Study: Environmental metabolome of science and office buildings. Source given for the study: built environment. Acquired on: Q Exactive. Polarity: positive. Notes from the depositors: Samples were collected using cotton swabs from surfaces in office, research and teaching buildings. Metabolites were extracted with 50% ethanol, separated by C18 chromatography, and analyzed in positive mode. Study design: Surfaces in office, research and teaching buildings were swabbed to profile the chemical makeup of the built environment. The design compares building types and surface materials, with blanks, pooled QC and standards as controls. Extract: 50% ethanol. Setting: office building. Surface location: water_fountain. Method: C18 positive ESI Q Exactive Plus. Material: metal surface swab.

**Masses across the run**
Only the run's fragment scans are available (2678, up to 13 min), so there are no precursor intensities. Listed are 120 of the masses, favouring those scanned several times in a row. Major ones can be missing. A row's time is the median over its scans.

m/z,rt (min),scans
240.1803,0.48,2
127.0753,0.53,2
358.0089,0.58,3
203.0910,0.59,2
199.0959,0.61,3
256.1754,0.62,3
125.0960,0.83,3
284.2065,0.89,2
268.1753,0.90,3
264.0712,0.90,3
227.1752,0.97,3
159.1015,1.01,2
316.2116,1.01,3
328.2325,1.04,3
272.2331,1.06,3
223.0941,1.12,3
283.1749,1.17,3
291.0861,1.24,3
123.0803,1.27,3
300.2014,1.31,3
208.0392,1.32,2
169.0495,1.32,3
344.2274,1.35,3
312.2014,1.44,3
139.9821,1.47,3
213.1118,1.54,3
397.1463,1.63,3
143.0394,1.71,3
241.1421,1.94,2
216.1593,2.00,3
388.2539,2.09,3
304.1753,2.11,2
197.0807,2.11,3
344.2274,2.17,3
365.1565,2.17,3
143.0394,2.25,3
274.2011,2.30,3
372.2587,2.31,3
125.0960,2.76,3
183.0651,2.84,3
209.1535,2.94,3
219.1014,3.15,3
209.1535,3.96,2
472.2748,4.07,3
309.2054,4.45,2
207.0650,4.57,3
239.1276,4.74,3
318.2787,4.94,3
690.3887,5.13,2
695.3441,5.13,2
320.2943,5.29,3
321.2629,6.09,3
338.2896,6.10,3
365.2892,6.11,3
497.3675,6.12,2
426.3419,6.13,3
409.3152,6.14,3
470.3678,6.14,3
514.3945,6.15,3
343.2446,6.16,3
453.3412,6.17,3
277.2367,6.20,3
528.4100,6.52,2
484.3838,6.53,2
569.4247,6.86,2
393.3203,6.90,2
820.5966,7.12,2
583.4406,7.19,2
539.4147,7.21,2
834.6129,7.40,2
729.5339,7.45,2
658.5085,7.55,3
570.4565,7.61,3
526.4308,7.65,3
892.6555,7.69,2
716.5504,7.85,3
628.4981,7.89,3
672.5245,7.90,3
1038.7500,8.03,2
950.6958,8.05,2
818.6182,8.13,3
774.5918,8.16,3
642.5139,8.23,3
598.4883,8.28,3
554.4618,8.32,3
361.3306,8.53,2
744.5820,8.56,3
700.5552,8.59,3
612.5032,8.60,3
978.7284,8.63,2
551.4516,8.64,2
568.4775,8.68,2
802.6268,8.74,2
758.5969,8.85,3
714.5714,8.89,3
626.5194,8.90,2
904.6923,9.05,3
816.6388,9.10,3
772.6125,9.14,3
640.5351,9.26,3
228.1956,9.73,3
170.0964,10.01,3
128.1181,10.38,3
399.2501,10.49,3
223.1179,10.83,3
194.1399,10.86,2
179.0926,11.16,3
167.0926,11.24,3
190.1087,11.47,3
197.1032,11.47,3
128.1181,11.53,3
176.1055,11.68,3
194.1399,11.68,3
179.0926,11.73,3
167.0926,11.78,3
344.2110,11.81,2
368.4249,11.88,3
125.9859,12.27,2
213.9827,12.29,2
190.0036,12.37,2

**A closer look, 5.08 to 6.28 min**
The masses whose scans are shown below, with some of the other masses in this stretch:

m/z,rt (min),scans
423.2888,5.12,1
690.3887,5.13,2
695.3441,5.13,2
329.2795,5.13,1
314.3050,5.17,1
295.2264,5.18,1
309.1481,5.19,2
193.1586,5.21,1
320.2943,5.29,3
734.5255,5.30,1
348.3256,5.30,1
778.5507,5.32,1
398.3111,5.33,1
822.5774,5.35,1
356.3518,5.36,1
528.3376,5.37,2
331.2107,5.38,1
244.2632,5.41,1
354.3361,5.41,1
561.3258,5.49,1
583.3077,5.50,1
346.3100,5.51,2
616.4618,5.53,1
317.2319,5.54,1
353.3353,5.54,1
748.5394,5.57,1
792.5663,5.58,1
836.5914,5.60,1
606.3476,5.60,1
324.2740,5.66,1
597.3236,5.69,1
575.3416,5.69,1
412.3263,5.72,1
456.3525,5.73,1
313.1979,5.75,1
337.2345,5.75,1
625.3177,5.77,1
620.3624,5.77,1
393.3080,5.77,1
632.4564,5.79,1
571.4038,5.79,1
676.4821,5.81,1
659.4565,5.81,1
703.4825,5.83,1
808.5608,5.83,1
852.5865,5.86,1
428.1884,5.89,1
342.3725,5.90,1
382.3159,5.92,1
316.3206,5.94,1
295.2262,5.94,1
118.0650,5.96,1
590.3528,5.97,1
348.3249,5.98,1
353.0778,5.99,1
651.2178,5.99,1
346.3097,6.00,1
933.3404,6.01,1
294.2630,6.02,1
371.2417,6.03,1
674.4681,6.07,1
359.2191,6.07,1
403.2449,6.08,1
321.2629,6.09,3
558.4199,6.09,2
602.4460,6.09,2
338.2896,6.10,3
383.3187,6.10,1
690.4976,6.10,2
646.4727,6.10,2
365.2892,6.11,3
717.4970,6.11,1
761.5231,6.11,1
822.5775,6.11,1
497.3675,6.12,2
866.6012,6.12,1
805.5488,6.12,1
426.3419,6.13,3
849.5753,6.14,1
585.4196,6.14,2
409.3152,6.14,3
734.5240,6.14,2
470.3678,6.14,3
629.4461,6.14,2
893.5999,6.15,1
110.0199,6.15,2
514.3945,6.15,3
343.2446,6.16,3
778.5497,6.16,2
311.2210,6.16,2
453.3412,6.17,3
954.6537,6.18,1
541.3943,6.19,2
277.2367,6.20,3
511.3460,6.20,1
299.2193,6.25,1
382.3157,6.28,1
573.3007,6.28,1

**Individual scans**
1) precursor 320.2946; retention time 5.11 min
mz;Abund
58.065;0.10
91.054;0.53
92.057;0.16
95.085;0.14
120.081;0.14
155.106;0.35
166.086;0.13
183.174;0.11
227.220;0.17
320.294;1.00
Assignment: Ion formula C21H38NO+; adduct and structure open.
Candidates for C21H38NO [M]+, with the chance of each: benzyl-(2-hydroxydodecyl)-dimethylazanium, CCCCCCCCCCC(O)C[N+](C)(C)Cc1ccccc1, p=0.18; something else, p=0.82
Annotated peaks: 320.294 = precursor; 183.174 = C12H23O+; 120.081 = C8H10N+; 95.085 = C7H11+; 91.054 = C7H7+; 58.065 = C3H8N+

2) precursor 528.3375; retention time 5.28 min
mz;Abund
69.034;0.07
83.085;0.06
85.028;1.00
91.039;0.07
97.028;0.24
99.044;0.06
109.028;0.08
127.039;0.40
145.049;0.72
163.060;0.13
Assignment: Level 2: C24H46O11 | [M+NH4]+ | CCCCCCCCCCCCOC1OC(CO)C(OC2OC(CO)C(O)C(O)C2O)C(O)C1O Chain isomers are possible.
Annotated peaks: 163.060 = C6H11O5+; 145.049 = C6H9O4+; 127.039 = C6H7O3+; 109.028 = C6H5O2+; 99.044 = C5H7O2+; 97.028 = C5H5O2+; 91.039 = C3H7O3+; 85.028 = C4H5O2+; 69.034 = C4H5O+

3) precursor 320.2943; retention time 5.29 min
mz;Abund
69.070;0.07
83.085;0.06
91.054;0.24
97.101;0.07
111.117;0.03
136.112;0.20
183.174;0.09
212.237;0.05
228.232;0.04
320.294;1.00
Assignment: Ion formula C21H38NO+; adduct and structure open. Likely class: Benzene and substituted derivatives.
Candidates for C21H38NO [M]+, with the chance of each: benzyl-(2-hydroxydodecyl)-dimethylazanium, CCCCCCCCCCC(O)C[N+](C)(C)Cc1ccccc1, p=0.10; CCCCCCCCCCCC(O)[N+](C)(C)Cc1ccccc1 (in silico), p=0.06; something else, p=0.84
Annotated peaks: 320.294 = precursor; 228.232 = C14H30NO+; 212.237 = C14H30N+; 183.174 = C12H23O+; 136.112 = C9H14N+; 111.117 = C8H15+; 97.101 = C7H13+; 91.054 = C7H7+; 83.085 = C6H11+; 69.070 = C5H9+

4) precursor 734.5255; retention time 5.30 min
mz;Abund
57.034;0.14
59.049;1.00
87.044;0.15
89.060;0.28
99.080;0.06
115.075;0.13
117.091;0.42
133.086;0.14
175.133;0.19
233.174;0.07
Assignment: Tentative composition C35H76NO14+. This spectrum alone may not be enough to confirm it.
Annotated peaks: 233.174 = C12H25O4+; 175.133 = C9H19O3+; 117.091 = C6H13O2+; 115.075 = C6H11O2+; 99.080 = C6H11O+; 89.060 = C4H9O2+; 87.044 = C4H7O2+; 59.049 = C3H7O+; 57.034 = C3H5O+

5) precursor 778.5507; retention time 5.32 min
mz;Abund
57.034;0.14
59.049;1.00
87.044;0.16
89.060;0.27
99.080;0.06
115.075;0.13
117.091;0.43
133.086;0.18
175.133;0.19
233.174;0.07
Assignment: Low-mass fragments fit 117.091 C6H13O2+, 115.075 C6H11O2+, 99.080 C6H11O+, 89.060 C4H9O2+, 87.044 C4H7O2+, 59.049 C3H7O+, 57.034 C3H5O+. Possible markers: 89.060 (polyethylene glycol unit).

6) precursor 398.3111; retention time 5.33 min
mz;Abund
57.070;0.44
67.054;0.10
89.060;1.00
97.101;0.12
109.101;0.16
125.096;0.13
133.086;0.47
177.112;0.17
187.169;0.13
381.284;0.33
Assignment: Ion C19H44NO7+, likely [M+NH4]+ of C19H40O7; structure open.
Candidates for C19H40O7 [M+NH4]+, with the chance of each: CCCCCCCOCCOCCOCCOCCOCCOCCO, p=0.26; something else, p=0.74
Annotated peaks: 381.284 = C19H41O7+; 187.169 = C11H23O2+; 177.112 = C8H17O4+; 125.096 = C8H13O+; 109.101 = C8H13+; 97.101 = C7H13+; 89.060 = C4H9O2+; 67.054 = C5H7+; 57.070 = C4H9+

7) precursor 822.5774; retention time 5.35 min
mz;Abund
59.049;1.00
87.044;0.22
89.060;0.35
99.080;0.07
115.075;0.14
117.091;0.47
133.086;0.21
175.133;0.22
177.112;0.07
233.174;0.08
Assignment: Low-mass fragments fit 117.091 C6H13O2+, 115.075 C6H11O2+, 99.080 C6H11O+, 89.060 C4H9O2+, 87.044 C4H7O2+, 59.049 C3H7O+. Possible markers: 89.060 (polyethylene glycol unit).

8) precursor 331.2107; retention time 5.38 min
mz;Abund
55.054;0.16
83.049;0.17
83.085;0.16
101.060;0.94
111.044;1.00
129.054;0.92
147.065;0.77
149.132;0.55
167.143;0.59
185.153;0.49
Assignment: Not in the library, but it fragments like 3-hydroxyundecanoyl glutamic acid (CCCCCCCCC(O)CC(=O)NC(CCC(=O)O)C(=O)O) offset by -0.9952 = +CH -N. That gives C17H30O6 ([M+H]+). The formula is firmer than the structure.
Annotated peaks: 167.143 = C11H19O+; 149.132 = C11H17+; 147.065 = C6H11O4+; 129.054 = C6H9O3+; 101.060 = C5H9O2+; 83.085 = C6H11+; 83.049 = C5H7O+; 55.054 = C4H7+

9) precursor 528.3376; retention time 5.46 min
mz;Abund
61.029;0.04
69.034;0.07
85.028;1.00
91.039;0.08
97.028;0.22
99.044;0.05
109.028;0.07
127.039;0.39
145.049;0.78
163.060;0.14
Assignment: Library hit: CCCCCCCCCCCCOC1OC(CO)C(OC2OC(CO)C(O)C(O)C2O)C(O)C1O; C24H46O11; [M+NH4]+. Branching and double-bond position are not determined by this spectrum.
Annotated peaks: 163.060 = C6H11O5+; 145.049 = C6H9O4+; 127.039 = C6H7O3+; 109.028 = C6H5O2+; 99.044 = C5H7O2+; 97.028 = C5H5O2+; 91.039 = C3H7O3+; 85.028 = C4H5O2+; 69.034 = C4H5O+; 61.029 = C2H5O2+

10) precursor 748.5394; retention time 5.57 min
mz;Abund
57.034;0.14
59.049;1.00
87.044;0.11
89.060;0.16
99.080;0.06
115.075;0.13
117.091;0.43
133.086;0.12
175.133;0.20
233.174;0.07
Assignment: Ion C36H78NO14+, likely [M+NH4]+ of C36H74O14; structure open.
Annotated peaks: 233.174 = C12H25O4+; 175.133 = C9H19O3+; 117.091 = C6H13O2+; 115.075 = C6H11O2+; 99.080 = C6H11O+; 89.060 = C4H9O2+; 87.044 = C4H7O2+; 59.049 = C3H7O+; 57.034 = C3H5O+

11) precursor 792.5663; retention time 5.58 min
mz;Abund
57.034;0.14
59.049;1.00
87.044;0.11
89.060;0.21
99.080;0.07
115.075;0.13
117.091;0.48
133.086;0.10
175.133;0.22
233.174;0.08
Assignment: Low-mass fragments fit 117.091 C6H13O2+, 115.075 C6H11O2+, 99.080 C6H11O+, 89.060 C4H9O2+, 87.044 C4H7O2+, 59.049 C3H7O+, 57.034 C3H5O+. Possible markers: 89.060 (polyethylene glycol unit).

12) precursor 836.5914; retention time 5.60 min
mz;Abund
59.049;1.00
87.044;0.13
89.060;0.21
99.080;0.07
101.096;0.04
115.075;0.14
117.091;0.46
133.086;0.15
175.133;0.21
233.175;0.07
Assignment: Low-mass fragments fit 117.091 C6H13O2+, 115.075 C6H11O2+, 99.080 C6H11O+, 89.060 C4H9O2+, 87.044 C4H7O2+, 59.049 C3H7O+. Possible markers: 89.060 (polyethylene glycol unit).

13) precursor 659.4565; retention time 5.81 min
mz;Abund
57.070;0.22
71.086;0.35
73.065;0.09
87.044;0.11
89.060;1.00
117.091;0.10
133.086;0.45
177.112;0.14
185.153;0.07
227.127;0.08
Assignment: [M+H]+ of C32H66O13; a weak lead is CCCCCCCCOCCOCCOCCOCCOCCOCCOCCOCCOCCOCCOCCOCCO or something close to it.
Candidates for C32H66O13 [M+H]+, with the chance of each: CCCCCCCCOCCOCCOCCOCCOCCOCCOCCOCCOCCOCCOCCOCCO, p=0.32; something else, p=0.68
Annotated peaks: 227.127 = C12H19O4+; 185.153 = C11H21O2+; 177.112 = C8H17O4+; 117.091 = C6H13O2+; 89.060 = C4H9O2+; 87.044 = C4H7O2+; 73.065 = C4H9O+; 71.086 = C5H11+; 57.070 = C4H9+

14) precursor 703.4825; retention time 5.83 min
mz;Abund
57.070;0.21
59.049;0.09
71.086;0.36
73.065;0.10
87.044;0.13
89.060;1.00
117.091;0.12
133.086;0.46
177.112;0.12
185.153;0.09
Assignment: Tentative composition C34H71O14+. This ion alone may not settle the call.
Annotated peaks: 185.153 = C11H21O2+; 177.112 = C8H17O4+; 117.091 = C6H13O2+; 89.060 = C4H9O2+; 87.044 = C4H7O2+; 73.065 = C4H9O+; 71.086 = C5H11+; 59.049 = C3H7O+; 57.070 = C4H9+

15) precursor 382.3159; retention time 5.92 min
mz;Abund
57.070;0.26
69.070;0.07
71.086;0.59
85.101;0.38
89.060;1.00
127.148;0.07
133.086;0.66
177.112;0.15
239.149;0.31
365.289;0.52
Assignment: [M+NH4]+ of C19H40O6; a weak lead is 3,6,9,12,15-Pentaoxatetracosan-1-ol, CCCCCCCCCOCCOCCOCCOCCOCCO or something close to it.
Candidates for C19H40O6 [M+NH4]+, with the chance of each: 3,6,9,12,15-Pentaoxatetracosan-1-ol, CCCCCCCCCOCCOCCOCCOCCOCCO, p=0.37; CCC(C)CCCCCOCCOCCOCCOCCOCCO, p=0.07; CCCCCCC(C)COCCOCCOCCOCCOCCO, p=0.07; CCCC(C)CCCCOCCOCCOCCOCCOCCO, p=0.05; CCCCCC(C)CCOCCOCCOCCOCCOCCO, p=0.05; something else, p=0.39
Annotated peaks: 365.289 = C19H41O6+; 239.149 = C10H23O6+; 177.112 = C8H17O4+; 127.148 = C9H19+; 89.060 = C4H9O2+; 85.101 = C6H13+; 71.086 = C5H11+; 69.070 = C5H9+; 57.070 = C4H9+

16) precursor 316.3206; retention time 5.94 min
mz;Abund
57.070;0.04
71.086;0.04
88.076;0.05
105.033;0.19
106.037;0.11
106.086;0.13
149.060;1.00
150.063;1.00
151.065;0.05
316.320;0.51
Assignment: Ion formula C19H42NO2+; adduct and structure open.

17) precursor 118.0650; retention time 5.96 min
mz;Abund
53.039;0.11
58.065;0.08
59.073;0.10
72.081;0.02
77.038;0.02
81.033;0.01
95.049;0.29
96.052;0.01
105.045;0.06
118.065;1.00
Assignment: Tentative composition C8H8N+.

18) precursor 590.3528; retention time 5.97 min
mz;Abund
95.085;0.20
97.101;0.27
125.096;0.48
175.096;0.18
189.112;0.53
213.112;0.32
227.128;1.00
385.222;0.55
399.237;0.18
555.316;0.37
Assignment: Tentative composition C29H52NO11+.
Annotated peaks: 555.316 = C29H47O10+; 399.237 = C21H35O7+; 385.222 = C20H33O7+; 227.128 = C12H19O4+; 213.112 = C11H17O4+; 189.112 = C9H17O4+; 175.096 = C8H15O4+; 125.096 = C8H13O+; 97.101 = C7H13+; 95.085 = C7H11+

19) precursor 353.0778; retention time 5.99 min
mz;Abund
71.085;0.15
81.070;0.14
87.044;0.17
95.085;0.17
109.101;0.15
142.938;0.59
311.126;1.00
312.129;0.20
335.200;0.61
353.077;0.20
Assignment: Tentative composition C18H18KO5+. A better scan would help confirm this.

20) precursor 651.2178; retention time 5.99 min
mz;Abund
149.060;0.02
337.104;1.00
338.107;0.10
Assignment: Tentative composition C36H36NaO10+.
Annotated peaks: 337.104 = C18H18NaO5+

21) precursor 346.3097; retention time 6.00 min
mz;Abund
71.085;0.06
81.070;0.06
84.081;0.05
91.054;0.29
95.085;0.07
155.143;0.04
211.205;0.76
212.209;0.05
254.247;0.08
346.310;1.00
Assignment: Ion C23H40NO+, likely [M]+ of C23H40NO; structure open.
Candidates for C23H40NO [M]+, with the chance of each: CCCCCCCCCC(=O)CCCC[N+](C)(C)Cc1ccccc1 (in silico), p=0.19; something else, p=0.81
Annotated peaks: 346.310 = precursor; 254.247 = C16H32NO+; 211.205 = C14H27O+; 155.143 = C10H19O+; 95.085 = C7H11+; 91.054 = C7H7+; 84.081 = C5H10N+; 81.070 = C6H9+; 71.085 = C5H11+

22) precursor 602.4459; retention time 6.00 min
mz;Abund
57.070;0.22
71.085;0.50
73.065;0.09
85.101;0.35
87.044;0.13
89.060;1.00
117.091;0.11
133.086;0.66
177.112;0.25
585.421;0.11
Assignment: [M+NH4]+ of C29H60O11; best candidate, uncertain: CCCCCCCCCOCCOCCOCCOCCOCCOCCOCCOCCOCCOCCO.
Candidates for C29H60O11 [M+NH4]+, with the chance of each: CCCCCCCCCOCCOCCOCCOCCOCCOCCOCCOCCOCCOCCO, p=0.59; something else, p=0.41
Annotated peaks: 585.421 = C29H61O11+; 177.112 = C8H17O4+; 117.091 = C6H13O2+; 89.060 = C4H9O2+; 87.044 = C4H7O2+; 85.101 = C6H13+; 73.065 = C4H9O+; 71.085 = C5H11+; 57.070 = C4H9+

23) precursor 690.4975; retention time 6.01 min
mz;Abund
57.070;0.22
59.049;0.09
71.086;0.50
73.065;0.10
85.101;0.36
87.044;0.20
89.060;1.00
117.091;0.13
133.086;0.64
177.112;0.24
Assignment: [M+NH4]+ of C33H68O13; best candidate, uncertain: CCCCCCCCCOCCOCCOCCOCCOCCOCCOCCOCCOCCOCCOCCOCCO.
Candidates for C33H68O13 [M+NH4]+, with the chance of each: CCCCCCCCCOCCOCCOCCOCCOCCOCCOCCOCCOCCOCCOCCOCCO, p=0.53; something else, p=0.47
Annotated peaks: 177.112 = C8H17O4+; 117.091 = C6H13O2+; 89.060 = C4H9O2+; 87.044 = C4H7O2+; 85.101 = C6H13+; 73.065 = C4H9O+; 71.086 = C5H11+; 59.049 = C3H7O+; 57.070 = C4H9+

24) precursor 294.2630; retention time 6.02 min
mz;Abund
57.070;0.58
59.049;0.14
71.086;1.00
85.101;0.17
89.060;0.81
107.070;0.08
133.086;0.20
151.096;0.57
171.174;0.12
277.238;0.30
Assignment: [M+NH4]+ of C15H32O4; a weak lead is 2-[2-(2-nonoxyethoxy)ethoxy]ethanol, CCCCCCCCCOCCOCCOCCO or something close to it.
Candidates for C15H32O4 [M+NH4]+, with the chance of each: 2-[2-(2-nonoxyethoxy)ethoxy]ethanol, CCCCCCCCCOCCOCCOCCO, p=0.26; something else, p=0.74
Annotated peaks: 151.096 = C6H15O4+; 107.070 = C4H11O3+; 85.101 = C6H13+; 71.086 = C5H11+; 59.049 = C3H7O+; 57.070 = C4H9+

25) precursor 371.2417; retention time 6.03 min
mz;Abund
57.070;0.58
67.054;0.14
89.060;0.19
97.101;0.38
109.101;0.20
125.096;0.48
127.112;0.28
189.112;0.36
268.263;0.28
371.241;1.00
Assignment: Tentative composition C20H35O6+.
Annotated peaks: 371.241 = precursor; 189.112 = C9H17O4+; 127.112 = C8H15O+; 125.096 = C8H13O+; 109.101 = C8H13+; 97.101 = C7H13+; 89.060 = C4H9O2+; 67.054 = C5H7+; 57.070 = C4H9+

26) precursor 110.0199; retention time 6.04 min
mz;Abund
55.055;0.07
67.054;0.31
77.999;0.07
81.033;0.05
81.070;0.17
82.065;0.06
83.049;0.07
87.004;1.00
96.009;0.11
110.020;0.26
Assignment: No confident match or formula.

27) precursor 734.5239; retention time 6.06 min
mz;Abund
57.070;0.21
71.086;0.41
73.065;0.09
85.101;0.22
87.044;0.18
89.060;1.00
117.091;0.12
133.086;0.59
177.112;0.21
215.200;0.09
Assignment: [M+NH4]+ of C35H72O14; a weak lead is CCCCCCCCCOCCOCCOCCOCCOCCOCCOCCOCCOCCOCCOCCOCCOCCO or something close to it.
Candidates for C35H72O14 [M+NH4]+, with the chance of each: CCCCCCCCCOCCOCCOCCOCCOCCOCCOCCOCCOCCOCCOCCOCCOCCO, p=0.40; something else, p=0.60
Annotated peaks: 215.200 = C13H27O2+; 177.112 = C8H17O4+; 117.091 = C6H13O2+; 89.060 = C4H9O2+; 87.044 = C4H7O2+; 85.101 = C6H13+; 73.065 = C4H9O+; 71.086 = C5H11+; 57.070 = C4H9+

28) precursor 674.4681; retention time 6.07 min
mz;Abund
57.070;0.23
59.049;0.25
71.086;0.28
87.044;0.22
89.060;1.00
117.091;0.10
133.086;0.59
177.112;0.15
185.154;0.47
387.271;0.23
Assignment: Tentative composition C32H68NO13+.
Annotated peaks: 185.154 = C11H21O2+; 177.112 = C8H17O4+; 117.091 = C6H13O2+; 89.060 = C4H9O2+; 87.044 = C4H7O2+; 71.086 = C5H11+; 59.049 = C3H7O+; 57.070 = C4H9+

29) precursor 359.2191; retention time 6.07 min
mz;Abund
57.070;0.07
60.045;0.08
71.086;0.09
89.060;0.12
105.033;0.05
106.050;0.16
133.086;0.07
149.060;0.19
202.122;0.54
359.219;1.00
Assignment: Ion formula C17H36KO5+; adduct and structure open. This ion alone may not settle the call.

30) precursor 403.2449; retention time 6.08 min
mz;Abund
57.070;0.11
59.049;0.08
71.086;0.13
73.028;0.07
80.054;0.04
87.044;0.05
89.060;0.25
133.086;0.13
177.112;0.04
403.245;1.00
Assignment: Ion C19H40KO6+, likely [M+K]+ of C19H40O6; structure open. Likely class: Organooxygen compounds. This ion alone may not settle the call.
Annotated peaks: 403.245 = precursor; 177.112 = C8H17O4+; 89.060 = C4H9O2+; 87.044 = C4H7O2+; 73.028 = C3H5O2+; 71.086 = C5H11+; 59.049 = C3H7O+; 57.070 = C4H9+

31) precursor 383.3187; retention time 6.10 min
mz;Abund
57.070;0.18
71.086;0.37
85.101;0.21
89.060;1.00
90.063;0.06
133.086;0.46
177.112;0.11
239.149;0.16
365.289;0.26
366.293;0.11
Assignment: Tentative composition C19H44NO6+. The selected precursor is its M+1 isotope peak.

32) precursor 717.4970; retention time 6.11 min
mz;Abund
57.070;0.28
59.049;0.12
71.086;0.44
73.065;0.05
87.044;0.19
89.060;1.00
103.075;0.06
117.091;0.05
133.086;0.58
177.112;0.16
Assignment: Appears at about the same time as scan 27, and together they fit one molecule, C35H72O14, as [M+NH4]+ there and [M+H]+ here. [M+H]+ of C35H72O14; best candidate, uncertain: CCCCCCCCCOCCOCCOCCOCCOCCOCCOCCOCCOCCOCCOCCOCCOCCO.
Candidates for C35H72O14 [M+H]+, with the chance of each: CCCCCCCCCOCCOCCOCCOCCOCCOCCOCCOCCOCCOCCOCCOCCOCCO, p=0.50; something else, p=0.50
Annotated peaks: 177.112 = C8H17O4+; 117.091 = C6H13O2+; 103.075 = C5H11O2+; 89.060 = C4H9O2+; 87.044 = C4H7O2+; 73.065 = C4H9O+; 71.086 = C5H11+; 59.049 = C3H7O+; 57.070 = C4H9+

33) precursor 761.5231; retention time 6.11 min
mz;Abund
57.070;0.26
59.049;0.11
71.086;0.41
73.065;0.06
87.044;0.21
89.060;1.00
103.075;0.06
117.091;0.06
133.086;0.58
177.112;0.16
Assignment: Low-mass fragments fit 117.091 C6H13O2+, 103.075 C5H11O2+, 89.060 C4H9O2+, 87.044 C4H7O2+, 73.065 C4H9O+, 71.086 C5H11+, 59.049 C3H7O+, 57.070 C4H9+. Possible markers: 89.060 (polyethylene glycol unit).

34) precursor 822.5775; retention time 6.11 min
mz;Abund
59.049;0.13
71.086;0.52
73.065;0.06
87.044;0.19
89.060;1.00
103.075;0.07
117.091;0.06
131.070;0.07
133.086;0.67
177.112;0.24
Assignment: Ion C39H84NO16+, likely [M+NH4]+ of C39H80O16; structure open.
Candidates for C39H80O16 [M+NH4]+, with the chance of each: CCCCCCCCCOCCOCCOCCOCCOCCOCCOCCOCCOCCOCCOCCOCCOCCOCCOCCO, p=0.34; CCCCCCC(C)COCCOCCOCCOCCOCCOCCOCCOCCOCCOCCOCCOCCOCCOCCOCCO (in silico), p=0.03; something else, p=0.63
Annotated peaks: 177.112 = C8H17O4+; 131.070 = C6H11O3+; 117.091 = C6H13O2+; 103.075 = C5H11O2+; 89.060 = C4H9O2+; 87.044 = C4H7O2+; 73.065 = C4H9O+; 71.086 = C5H11+; 59.049 = C3H7O+

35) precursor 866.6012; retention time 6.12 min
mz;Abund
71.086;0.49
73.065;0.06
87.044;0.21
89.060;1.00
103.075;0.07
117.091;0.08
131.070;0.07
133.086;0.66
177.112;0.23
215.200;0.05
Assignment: [M+NH4]+ of C41H84O17; a weak lead is CCCCCCCCCOCCOCCOCCOCCOCCOCCOCCOCCOCCOCCOCCOCCOCCOCCOCCOCCO or something close to it.
Candidates for C41H84O17 [M+NH4]+, with the chance of each: CCCCCCCCCOCCOCCOCCOCCOCCOCCOCCOCCOCCOCCOCCOCCOCCOCCOCCOCCO, p=0.41; something else, p=0.59
Annotated peaks: 215.200 = C13H27O2+; 177.112 = C8H17O4+; 131.070 = C6H11O3+; 117.091 = C6H13O2+; 103.075 = C5H11O2+; 89.060 = C4H9O2+; 87.044 = C4H7O2+; 73.065 = C4H9O+; 71.086 = C5H11+

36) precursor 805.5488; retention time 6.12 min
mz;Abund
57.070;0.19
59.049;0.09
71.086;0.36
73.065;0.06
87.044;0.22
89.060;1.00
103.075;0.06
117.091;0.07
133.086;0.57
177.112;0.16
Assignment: Appears at about the same time as scan 34, and the two masses fit one molecule, C39H80O16, as [M+NH4]+ there and [M+H]+ here. That would make the ion C39H81O16+.
Annotated peaks: 177.112 = C8H17O4+; 117.091 = C6H13O2+; 103.075 = C5H11O2+; 89.060 = C4H9O2+; 87.044 = C4H7O2+; 73.065 = C4H9O+; 71.086 = C5H11+; 59.049 = C3H7O+; 57.070 = C4H9+

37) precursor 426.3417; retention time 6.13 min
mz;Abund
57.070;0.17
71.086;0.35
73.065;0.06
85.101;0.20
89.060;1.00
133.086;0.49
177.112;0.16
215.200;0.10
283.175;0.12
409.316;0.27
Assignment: [M+NH4]+ of C21H44O7; a weak lead is CCCCCCCCCOCCOCCOCCOCCOCCOCCO or something close to it.
Candidates for C21H44O7 [M+NH4]+, with the chance of each: CCCCCCCCCOCCOCCOCCOCCOCCOCCO, p=0.37; CC(C)CCCCCCOCCOCCOCCOCCOCCOCCO (in silico), p=0.04; something else, p=0.59
Annotated peaks: 409.316 = C21H45O7+; 283.175 = C12H27O7+; 215.200 = C13H27O2+; 177.112 = C8H17O4+; 89.060 = C4H9O2+; 85.101 = C6H13+; 73.065 = C4H9O+; 71.086 = C5H11+; 57.070 = C4H9+

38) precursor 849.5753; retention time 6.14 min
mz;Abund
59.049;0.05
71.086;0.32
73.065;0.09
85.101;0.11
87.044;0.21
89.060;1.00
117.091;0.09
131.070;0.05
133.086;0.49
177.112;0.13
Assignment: Elutes with scan 35, and the two masses fit one molecule, C41H84O17, as [M+NH4]+ there and [M+H]+ here. That would make the ion C41H85O17+.
Annotated peaks: 177.112 = C8H17O4+; 131.070 = C6H11O3+; 117.091 = C6H13O2+; 89.060 = C4H9O2+; 87.044 = C4H7O2+; 85.101 = C6H13+; 73.065 = C4H9O+; 71.086 = C5H11+; 59.049 = C3H7O+

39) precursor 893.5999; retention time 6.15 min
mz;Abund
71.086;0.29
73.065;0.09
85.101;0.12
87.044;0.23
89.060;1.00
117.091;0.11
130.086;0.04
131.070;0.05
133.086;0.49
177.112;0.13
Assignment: Tentative composition C43H89O18+. This ion alone may not settle the call.
Annotated peaks: 177.112 = C8H17O4+; 131.070 = C6H11O3+; 117.091 = C6H13O2+; 89.060 = C4H9O2+; 87.044 = C4H7O2+; 85.101 = C6H13+; 73.065 = C4H9O+; 71.086 = C5H11+

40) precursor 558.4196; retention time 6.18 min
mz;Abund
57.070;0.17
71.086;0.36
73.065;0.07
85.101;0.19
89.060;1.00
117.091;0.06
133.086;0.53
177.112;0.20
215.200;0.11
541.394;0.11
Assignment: [M+NH4]+ of C27H56O10; best candidate, uncertain: CCCCCCCCCOCCOCCOCCOCCOCCOCCOCCOCCOCCO.
Candidates for C27H56O10 [M+NH4]+, with the chance of each: CCCCCCCCCOCCOCCOCCOCCOCCOCCOCCOCCOCCO, p=0.54; something else, p=0.46
Annotated peaks: 541.394 = C27H57O10+; 215.200 = C13H27O2+; 177.112 = C8H17O4+; 117.091 = C6H13O2+; 89.060 = C4H9O2+; 85.101 = C6H13+; 73.065 = C4H9O+; 71.086 = C5H11+; 57.070 = C4H9+

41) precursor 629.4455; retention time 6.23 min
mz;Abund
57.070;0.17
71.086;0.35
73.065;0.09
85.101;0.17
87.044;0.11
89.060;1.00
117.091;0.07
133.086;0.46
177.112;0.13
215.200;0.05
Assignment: [M+H]+ of C31H64O12; a weak lead is CCCCCCCCCOCCOCCOCCOCCOCCOCCOCCOCCOCCOCCOCCO or something close to it.
Candidates for C31H64O12 [M+H]+, with the chance of each: CCCCCCCCCOCCOCCOCCOCCOCCOCCOCCOCCOCCOCCOCCO, p=0.38; something else, p=0.62
Annotated peaks: 215.200 = C13H27O2+; 177.112 = C8H17O4+; 117.091 = C6H13O2+; 89.060 = C4H9O2+; 87.044 = C4H7O2+; 85.101 = C6H13+; 73.065 = C4H9O+; 71.086 = C5H11+; 57.070 = C4H9+

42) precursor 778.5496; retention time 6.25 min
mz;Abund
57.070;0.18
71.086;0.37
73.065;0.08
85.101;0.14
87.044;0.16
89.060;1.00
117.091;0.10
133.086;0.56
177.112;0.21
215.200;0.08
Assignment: [M+NH4]+ of C37H76O15; a weak lead is CCCCCCCCCOCCOCCOCCOCCOCCOCCOCCOCCOCCOCCOCCOCCOCCOCCO or something close to it.
Candidates for C37H76O15 [M+NH4]+, with the chance of each: CCCCCCCCCOCCOCCOCCOCCOCCOCCOCCOCCOCCOCCOCCOCCOCCOCCO, p=0.38; something else, p=0.62
Annotated peaks: 215.200 = C13H27O2+; 177.112 = C8H17O4+; 117.091 = C6H13O2+; 89.060 = C4H9O2+; 87.044 = C4H7O2+; 85.101 = C6H13+; 73.065 = C4H9O+; 71.086 = C5H11+; 57.070 = C4H9+

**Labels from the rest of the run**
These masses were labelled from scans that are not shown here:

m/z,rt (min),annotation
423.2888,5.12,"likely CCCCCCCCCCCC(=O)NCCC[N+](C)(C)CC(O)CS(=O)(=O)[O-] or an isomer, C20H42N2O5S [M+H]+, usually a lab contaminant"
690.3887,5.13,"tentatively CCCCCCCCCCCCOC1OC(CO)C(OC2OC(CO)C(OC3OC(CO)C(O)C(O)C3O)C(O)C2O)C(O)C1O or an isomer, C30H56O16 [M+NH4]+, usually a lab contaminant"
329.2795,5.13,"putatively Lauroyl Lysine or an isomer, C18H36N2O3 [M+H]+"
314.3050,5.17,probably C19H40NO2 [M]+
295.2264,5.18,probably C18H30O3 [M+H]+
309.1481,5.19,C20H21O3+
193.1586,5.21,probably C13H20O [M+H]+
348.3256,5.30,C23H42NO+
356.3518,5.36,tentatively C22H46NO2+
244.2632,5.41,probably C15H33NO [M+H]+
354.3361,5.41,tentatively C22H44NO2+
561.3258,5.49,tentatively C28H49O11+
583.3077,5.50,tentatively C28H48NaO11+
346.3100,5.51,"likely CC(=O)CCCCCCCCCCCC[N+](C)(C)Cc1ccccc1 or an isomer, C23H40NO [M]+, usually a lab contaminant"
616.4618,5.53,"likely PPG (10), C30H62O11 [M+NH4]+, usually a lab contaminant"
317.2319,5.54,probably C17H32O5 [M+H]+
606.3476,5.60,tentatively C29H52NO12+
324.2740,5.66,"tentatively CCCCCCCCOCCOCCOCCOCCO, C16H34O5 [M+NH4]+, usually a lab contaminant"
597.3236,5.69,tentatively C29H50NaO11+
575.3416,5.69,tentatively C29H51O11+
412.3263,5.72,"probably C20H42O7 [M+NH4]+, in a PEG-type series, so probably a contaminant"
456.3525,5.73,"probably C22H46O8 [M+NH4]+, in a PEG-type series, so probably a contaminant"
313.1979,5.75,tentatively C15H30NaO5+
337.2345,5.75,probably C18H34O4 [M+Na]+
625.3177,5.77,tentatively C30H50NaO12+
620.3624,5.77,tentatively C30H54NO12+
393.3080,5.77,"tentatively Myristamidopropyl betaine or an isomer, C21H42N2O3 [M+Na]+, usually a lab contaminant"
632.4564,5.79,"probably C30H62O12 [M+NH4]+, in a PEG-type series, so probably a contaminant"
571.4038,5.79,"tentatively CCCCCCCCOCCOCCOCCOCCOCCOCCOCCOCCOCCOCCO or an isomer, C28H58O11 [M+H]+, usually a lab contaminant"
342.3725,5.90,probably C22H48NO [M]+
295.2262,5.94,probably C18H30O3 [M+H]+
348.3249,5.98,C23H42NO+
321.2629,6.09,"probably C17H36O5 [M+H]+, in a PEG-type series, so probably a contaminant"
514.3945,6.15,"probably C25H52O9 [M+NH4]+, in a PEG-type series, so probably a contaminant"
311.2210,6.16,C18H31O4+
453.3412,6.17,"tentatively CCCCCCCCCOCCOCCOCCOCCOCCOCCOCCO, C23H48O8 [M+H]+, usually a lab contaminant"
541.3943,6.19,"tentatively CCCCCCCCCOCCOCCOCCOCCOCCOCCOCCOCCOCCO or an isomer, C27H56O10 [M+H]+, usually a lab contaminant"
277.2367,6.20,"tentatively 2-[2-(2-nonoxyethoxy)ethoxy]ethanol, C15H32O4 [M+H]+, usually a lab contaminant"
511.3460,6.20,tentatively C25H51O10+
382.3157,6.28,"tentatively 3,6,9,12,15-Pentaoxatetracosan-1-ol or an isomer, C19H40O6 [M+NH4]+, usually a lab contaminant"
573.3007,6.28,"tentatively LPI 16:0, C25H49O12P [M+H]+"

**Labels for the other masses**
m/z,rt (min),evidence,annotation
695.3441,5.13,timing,"probably [M+Na]+ of the molecule that gives 690.3887 (C30H56O16), usually a lab contaminant"
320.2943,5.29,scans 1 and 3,C21H38NO+
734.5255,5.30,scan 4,tentatively C35H76NO14+
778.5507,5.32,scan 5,no label
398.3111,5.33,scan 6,probably C19H40O7 [M+NH4]+
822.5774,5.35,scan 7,no label
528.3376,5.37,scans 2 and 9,"putatively CCCCCCCCCCCCOC1OC(CO)C(OC2OC(CO)C(O)C(O)C2O)C(O)C1O or an isomer, C24H46O11 [M+NH4]+, usually a lab contaminant"
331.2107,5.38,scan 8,probably C17H30O6 [M+H]+
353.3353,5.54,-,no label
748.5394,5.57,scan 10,probably C36H74O14 [M+NH4]+
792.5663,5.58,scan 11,no label
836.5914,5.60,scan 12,no label
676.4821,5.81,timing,"probably [M+NH4]+ of the molecule that gives 659.4565 (C32H66O13), usually a lab contaminant"
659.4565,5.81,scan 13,"tentatively CCCCCCCCOCCOCCOCCOCCOCCOCCOCCOCCOCCOCCOCCOCCO or an isomer, C32H66O13 [M+H]+, usually a lab contaminant"
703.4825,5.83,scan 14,tentatively C34H71O14+
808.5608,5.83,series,"likely an ethoxylated polymer, in a series with steps of C2H4O"
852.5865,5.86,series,"likely an ethoxylated polymer, in a series with steps of C2H4O"
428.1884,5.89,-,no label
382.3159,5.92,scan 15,"tentatively 3,6,9,12,15-Pentaoxatetracosan-1-ol or an isomer, C19H40O6 [M+NH4]+, usually a lab contaminant"
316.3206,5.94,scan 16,probably C19H42NO2+
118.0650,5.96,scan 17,tentatively C8H8N+
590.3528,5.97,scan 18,tentatively C29H52NO11+
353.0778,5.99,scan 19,tentatively C18H18KO5+
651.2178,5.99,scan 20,tentatively C36H36NaO10+
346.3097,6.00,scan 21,probably C23H40NO [M]+
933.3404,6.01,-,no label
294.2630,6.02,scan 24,"tentatively 2-[2-(2-nonoxyethoxy)ethoxy]ethanol or an isomer, C15H32O4 [M+NH4]+, usually a lab contaminant"
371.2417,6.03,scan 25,tentatively C20H35O6+
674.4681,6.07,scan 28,tentatively C32H68NO13+
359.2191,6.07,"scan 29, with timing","probably [M+K]+ of the molecule that gives 321.2629 (C17H36O5), in a PEG-type series, so probably a contaminant"
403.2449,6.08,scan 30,probably C19H40O6 [M+K]+
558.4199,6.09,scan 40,"tentatively CCCCCCCCCOCCOCCOCCOCCOCCOCCOCCOCCOCCO, C27H56O10 [M+NH4]+, usually a lab contaminant"
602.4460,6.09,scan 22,"tentatively CCCCCCCCCOCCOCCOCCOCCOCCOCCOCCOCCOCCOCCO, C29H60O11 [M+NH4]+, usually a lab contaminant"
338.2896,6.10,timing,"probably [M+NH4]+ of the molecule that gives 321.2629 (C17H36O5), in a PEG-type series, so probably a contaminant"
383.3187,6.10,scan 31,perhaps an isotope peak of C19H44NO6+
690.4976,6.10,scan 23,"tentatively CCCCCCCCCOCCOCCOCCOCCOCCOCCOCCOCCOCCOCCOCCOCCO, C33H68O13 [M+NH4]+, usually a lab contaminant"
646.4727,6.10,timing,"probably [M+NH4]+ of the molecule that gives 629.4461 (tentatively CCCCCCCCCOCCOCCOCCOCCOCCOCCOCCOCCOCCOCCOCCO or an isomer), usually a lab contaminant"
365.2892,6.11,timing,probably [M+H]+ of the molecule that gives 403.2449 (C19H40O6)
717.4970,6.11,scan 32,"tentatively CCCCCCCCCOCCOCCOCCOCCOCCOCCOCCOCCOCCOCCOCCOCCOCCO, C35H72O14 [M+H]+, usually a lab contaminant"
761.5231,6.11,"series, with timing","probably [M+H]+ of the molecule that gives 778.5497 (C37H76O15), usually a lab contaminant"
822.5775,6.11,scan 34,"probably C39H80O16 [M+NH4]+, in a PEG-type series, so probably a contaminant"
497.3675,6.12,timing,"probably [M+H]+ of the molecule that gives 514.3945 (C25H52O9), in a PEG-type series, so probably a contaminant"
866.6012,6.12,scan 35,"tentatively CCCCCCCCCOCCOCCOCCOCCOCCOCCOCCOCCOCCOCCOCCOCCOCCOCCOCCOCCO or an isomer, C41H84O17 [M+NH4]+, usually a lab contaminant"
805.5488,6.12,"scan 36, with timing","probably [M+H]+ of the molecule that gives 822.5775 (C39H80O16), in a PEG-type series, so probably a contaminant"
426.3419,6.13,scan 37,"tentatively CCCCCCCCCOCCOCCOCCOCCOCCOCCO or an isomer, C21H44O7 [M+NH4]+, usually a lab contaminant"
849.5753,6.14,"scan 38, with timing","probably [M+H]+ of the molecule that gives 866.6012 (C41H84O17), usually a lab contaminant"
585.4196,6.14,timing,"probably [M+H]+ of the molecule that gives 602.4460 (tentatively CCCCCCCCCOCCOCCOCCOCCOCCOCCOCCOCCOCCOCCO), usually a lab contaminant"
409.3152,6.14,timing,"probably [M+H]+ of the molecule that gives 426.3419 (tentatively CCCCCCCCCOCCOCCOCCOCCOCCOCCO or an isomer), usually a lab contaminant"
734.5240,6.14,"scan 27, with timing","probably [M+NH4]+ of the molecule that gives 717.4970 (C35H72O14), usually a lab contaminant"
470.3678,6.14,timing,"probably [M+NH4]+ of the molecule that gives 453.3412 (tentatively CCCCCCCCCOCCOCCOCCOCCOCCOCCOCCO), usually a lab contaminant"
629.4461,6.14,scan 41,"tentatively CCCCCCCCCOCCOCCOCCOCCOCCOCCOCCOCCOCCOCCOCCO or an isomer, C31H64O12 [M+H]+, usually a lab contaminant"
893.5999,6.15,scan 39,"tentatively C43H89O18+, in a PEG-type series, so probably a contaminant"
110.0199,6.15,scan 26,no label
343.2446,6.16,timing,"probably [M+Na]+ of the molecule that gives 321.2629 (C17H36O5), in a PEG-type series, so probably a contaminant"
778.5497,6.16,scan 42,"tentatively CCCCCCCCCOCCOCCOCCOCCOCCOCCOCCOCCOCCOCCOCCOCCOCCOCCO or an isomer, C37H76O15 [M+NH4]+, usually a lab contaminant"
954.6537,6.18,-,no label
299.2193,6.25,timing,"probably [M+Na]+ of the molecule that gives 277.2367 (tentatively 2-[2-(2-nonoxyethoxy)ethoxy]ethanol), usually a lab contaminant"

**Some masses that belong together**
- At 5.13 min, 2 masses probably come from one molecule, tentatively CCCCCCCCCCCCOC1OC(CO)C(OC2OC(CO)C(OC3OC(CO)C(O)C(O)C3O)C(O)C2O)C(O)C1O or an isomer (C30H56O16), usually a lab contaminant: 690.3887 [M+NH4]+ and 695.3441 [M+Na]+.
- At 5.81 min, 2 masses probably come from one molecule, tentatively CCCCCCCCOCCOCCOCCOCCOCCOCCOCCOCCOCCOCCOCCOCCO or an isomer (C32H66O13), usually a lab contaminant: 659.4565 [M+H]+ and 676.4821 [M+NH4]+.
- At 6.08 min, 2 masses probably come from one molecule, C19H40O6: 403.2449 [M+K]+ and 365.2892 [M+H]+.
- At 6.09 min, 4 masses probably come from one molecule, C17H36O5, in a PEG-type series, so probably a contaminant: 321.2629 [M+H]+, 343.2446 [M+Na]+, 338.2896 [M+NH4]+ and 359.2191 [M+K]+.
- At 6.09 min, 2 masses probably come from one molecule, tentatively CCCCCCCCCOCCOCCOCCOCCOCCOCCOCCOCCOCCOCCO (C29H60O11), usually a lab contaminant: 602.4460 [M+NH4]+ and 585.4196 [M+H]+.
- At 6.11 min, 2 masses probably come from one molecule, tentatively CCCCCCCCCOCCOCCOCCOCCOCCOCCOCCOCCOCCOCCOCCOCCOCCO (C35H72O14), usually a lab contaminant: 717.4970 [M+H]+ and 734.5240 [M+NH4]+.
- At 6.11 min, 2 masses probably come from one molecule, C39H80O16, in a PEG-type series, so probably a contaminant: 822.5775 [M+NH4]+ and 805.5488 [M+H]+.
- At 6.12 min, 2 masses probably come from one molecule, tentatively CCCCCCCCCOCCOCCOCCOCCOCCOCCOCCOCCOCCOCCOCCOCCOCCOCCOCCOCCO or an isomer (C41H84O17), usually a lab contaminant: 866.6012 [M+NH4]+ and 849.5753 [M+H]+.
- At 6.13 min, 2 masses probably come from one molecule, tentatively CCCCCCCCCOCCOCCOCCOCCOCCOCCO or an isomer (C21H44O7), usually a lab contaminant: 426.3419 [M+NH4]+ and 409.3152 [M+H]+.
- At 6.14 min, 2 masses probably come from one molecule, tentatively CCCCCCCCCOCCOCCOCCOCCOCCOCCOCCOCCOCCOCCOCCO or an isomer (C31H64O12), usually a lab contaminant: 629.4461 [M+H]+ and 646.4727 [M+NH4]+.
- At 6.15 min, 2 masses probably come from one molecule, C25H52O9, in a PEG-type series, so probably a contaminant: 514.3945 [M+NH4]+ and 497.3675 [M+H]+.
- At 6.16 min, 2 masses probably come from one molecule, tentatively CCCCCCCCCOCCOCCOCCOCCOCCOCCOCCOCCOCCOCCOCCOCCOCCOCCO or an isomer (C37H76O15), usually a lab contaminant: 778.5497 [M+NH4]+ and 761.5231 [M+H]+.
- At 6.17 min, 2 masses probably come from one molecule, tentatively CCCCCCCCCOCCOCCOCCOCCOCCOCCOCCO (C23H48O8), usually a lab contaminant: 453.3412 [M+H]+ and 470.3678 [M+NH4]+.
- At 6.20 min, 2 masses probably come from one molecule, tentatively 2-[2-(2-nonoxyethoxy)ethoxy]ethanol (C15H32O4), usually a lab contaminant: 277.2367 [M+H]+ and 299.2193 [M+Na]+.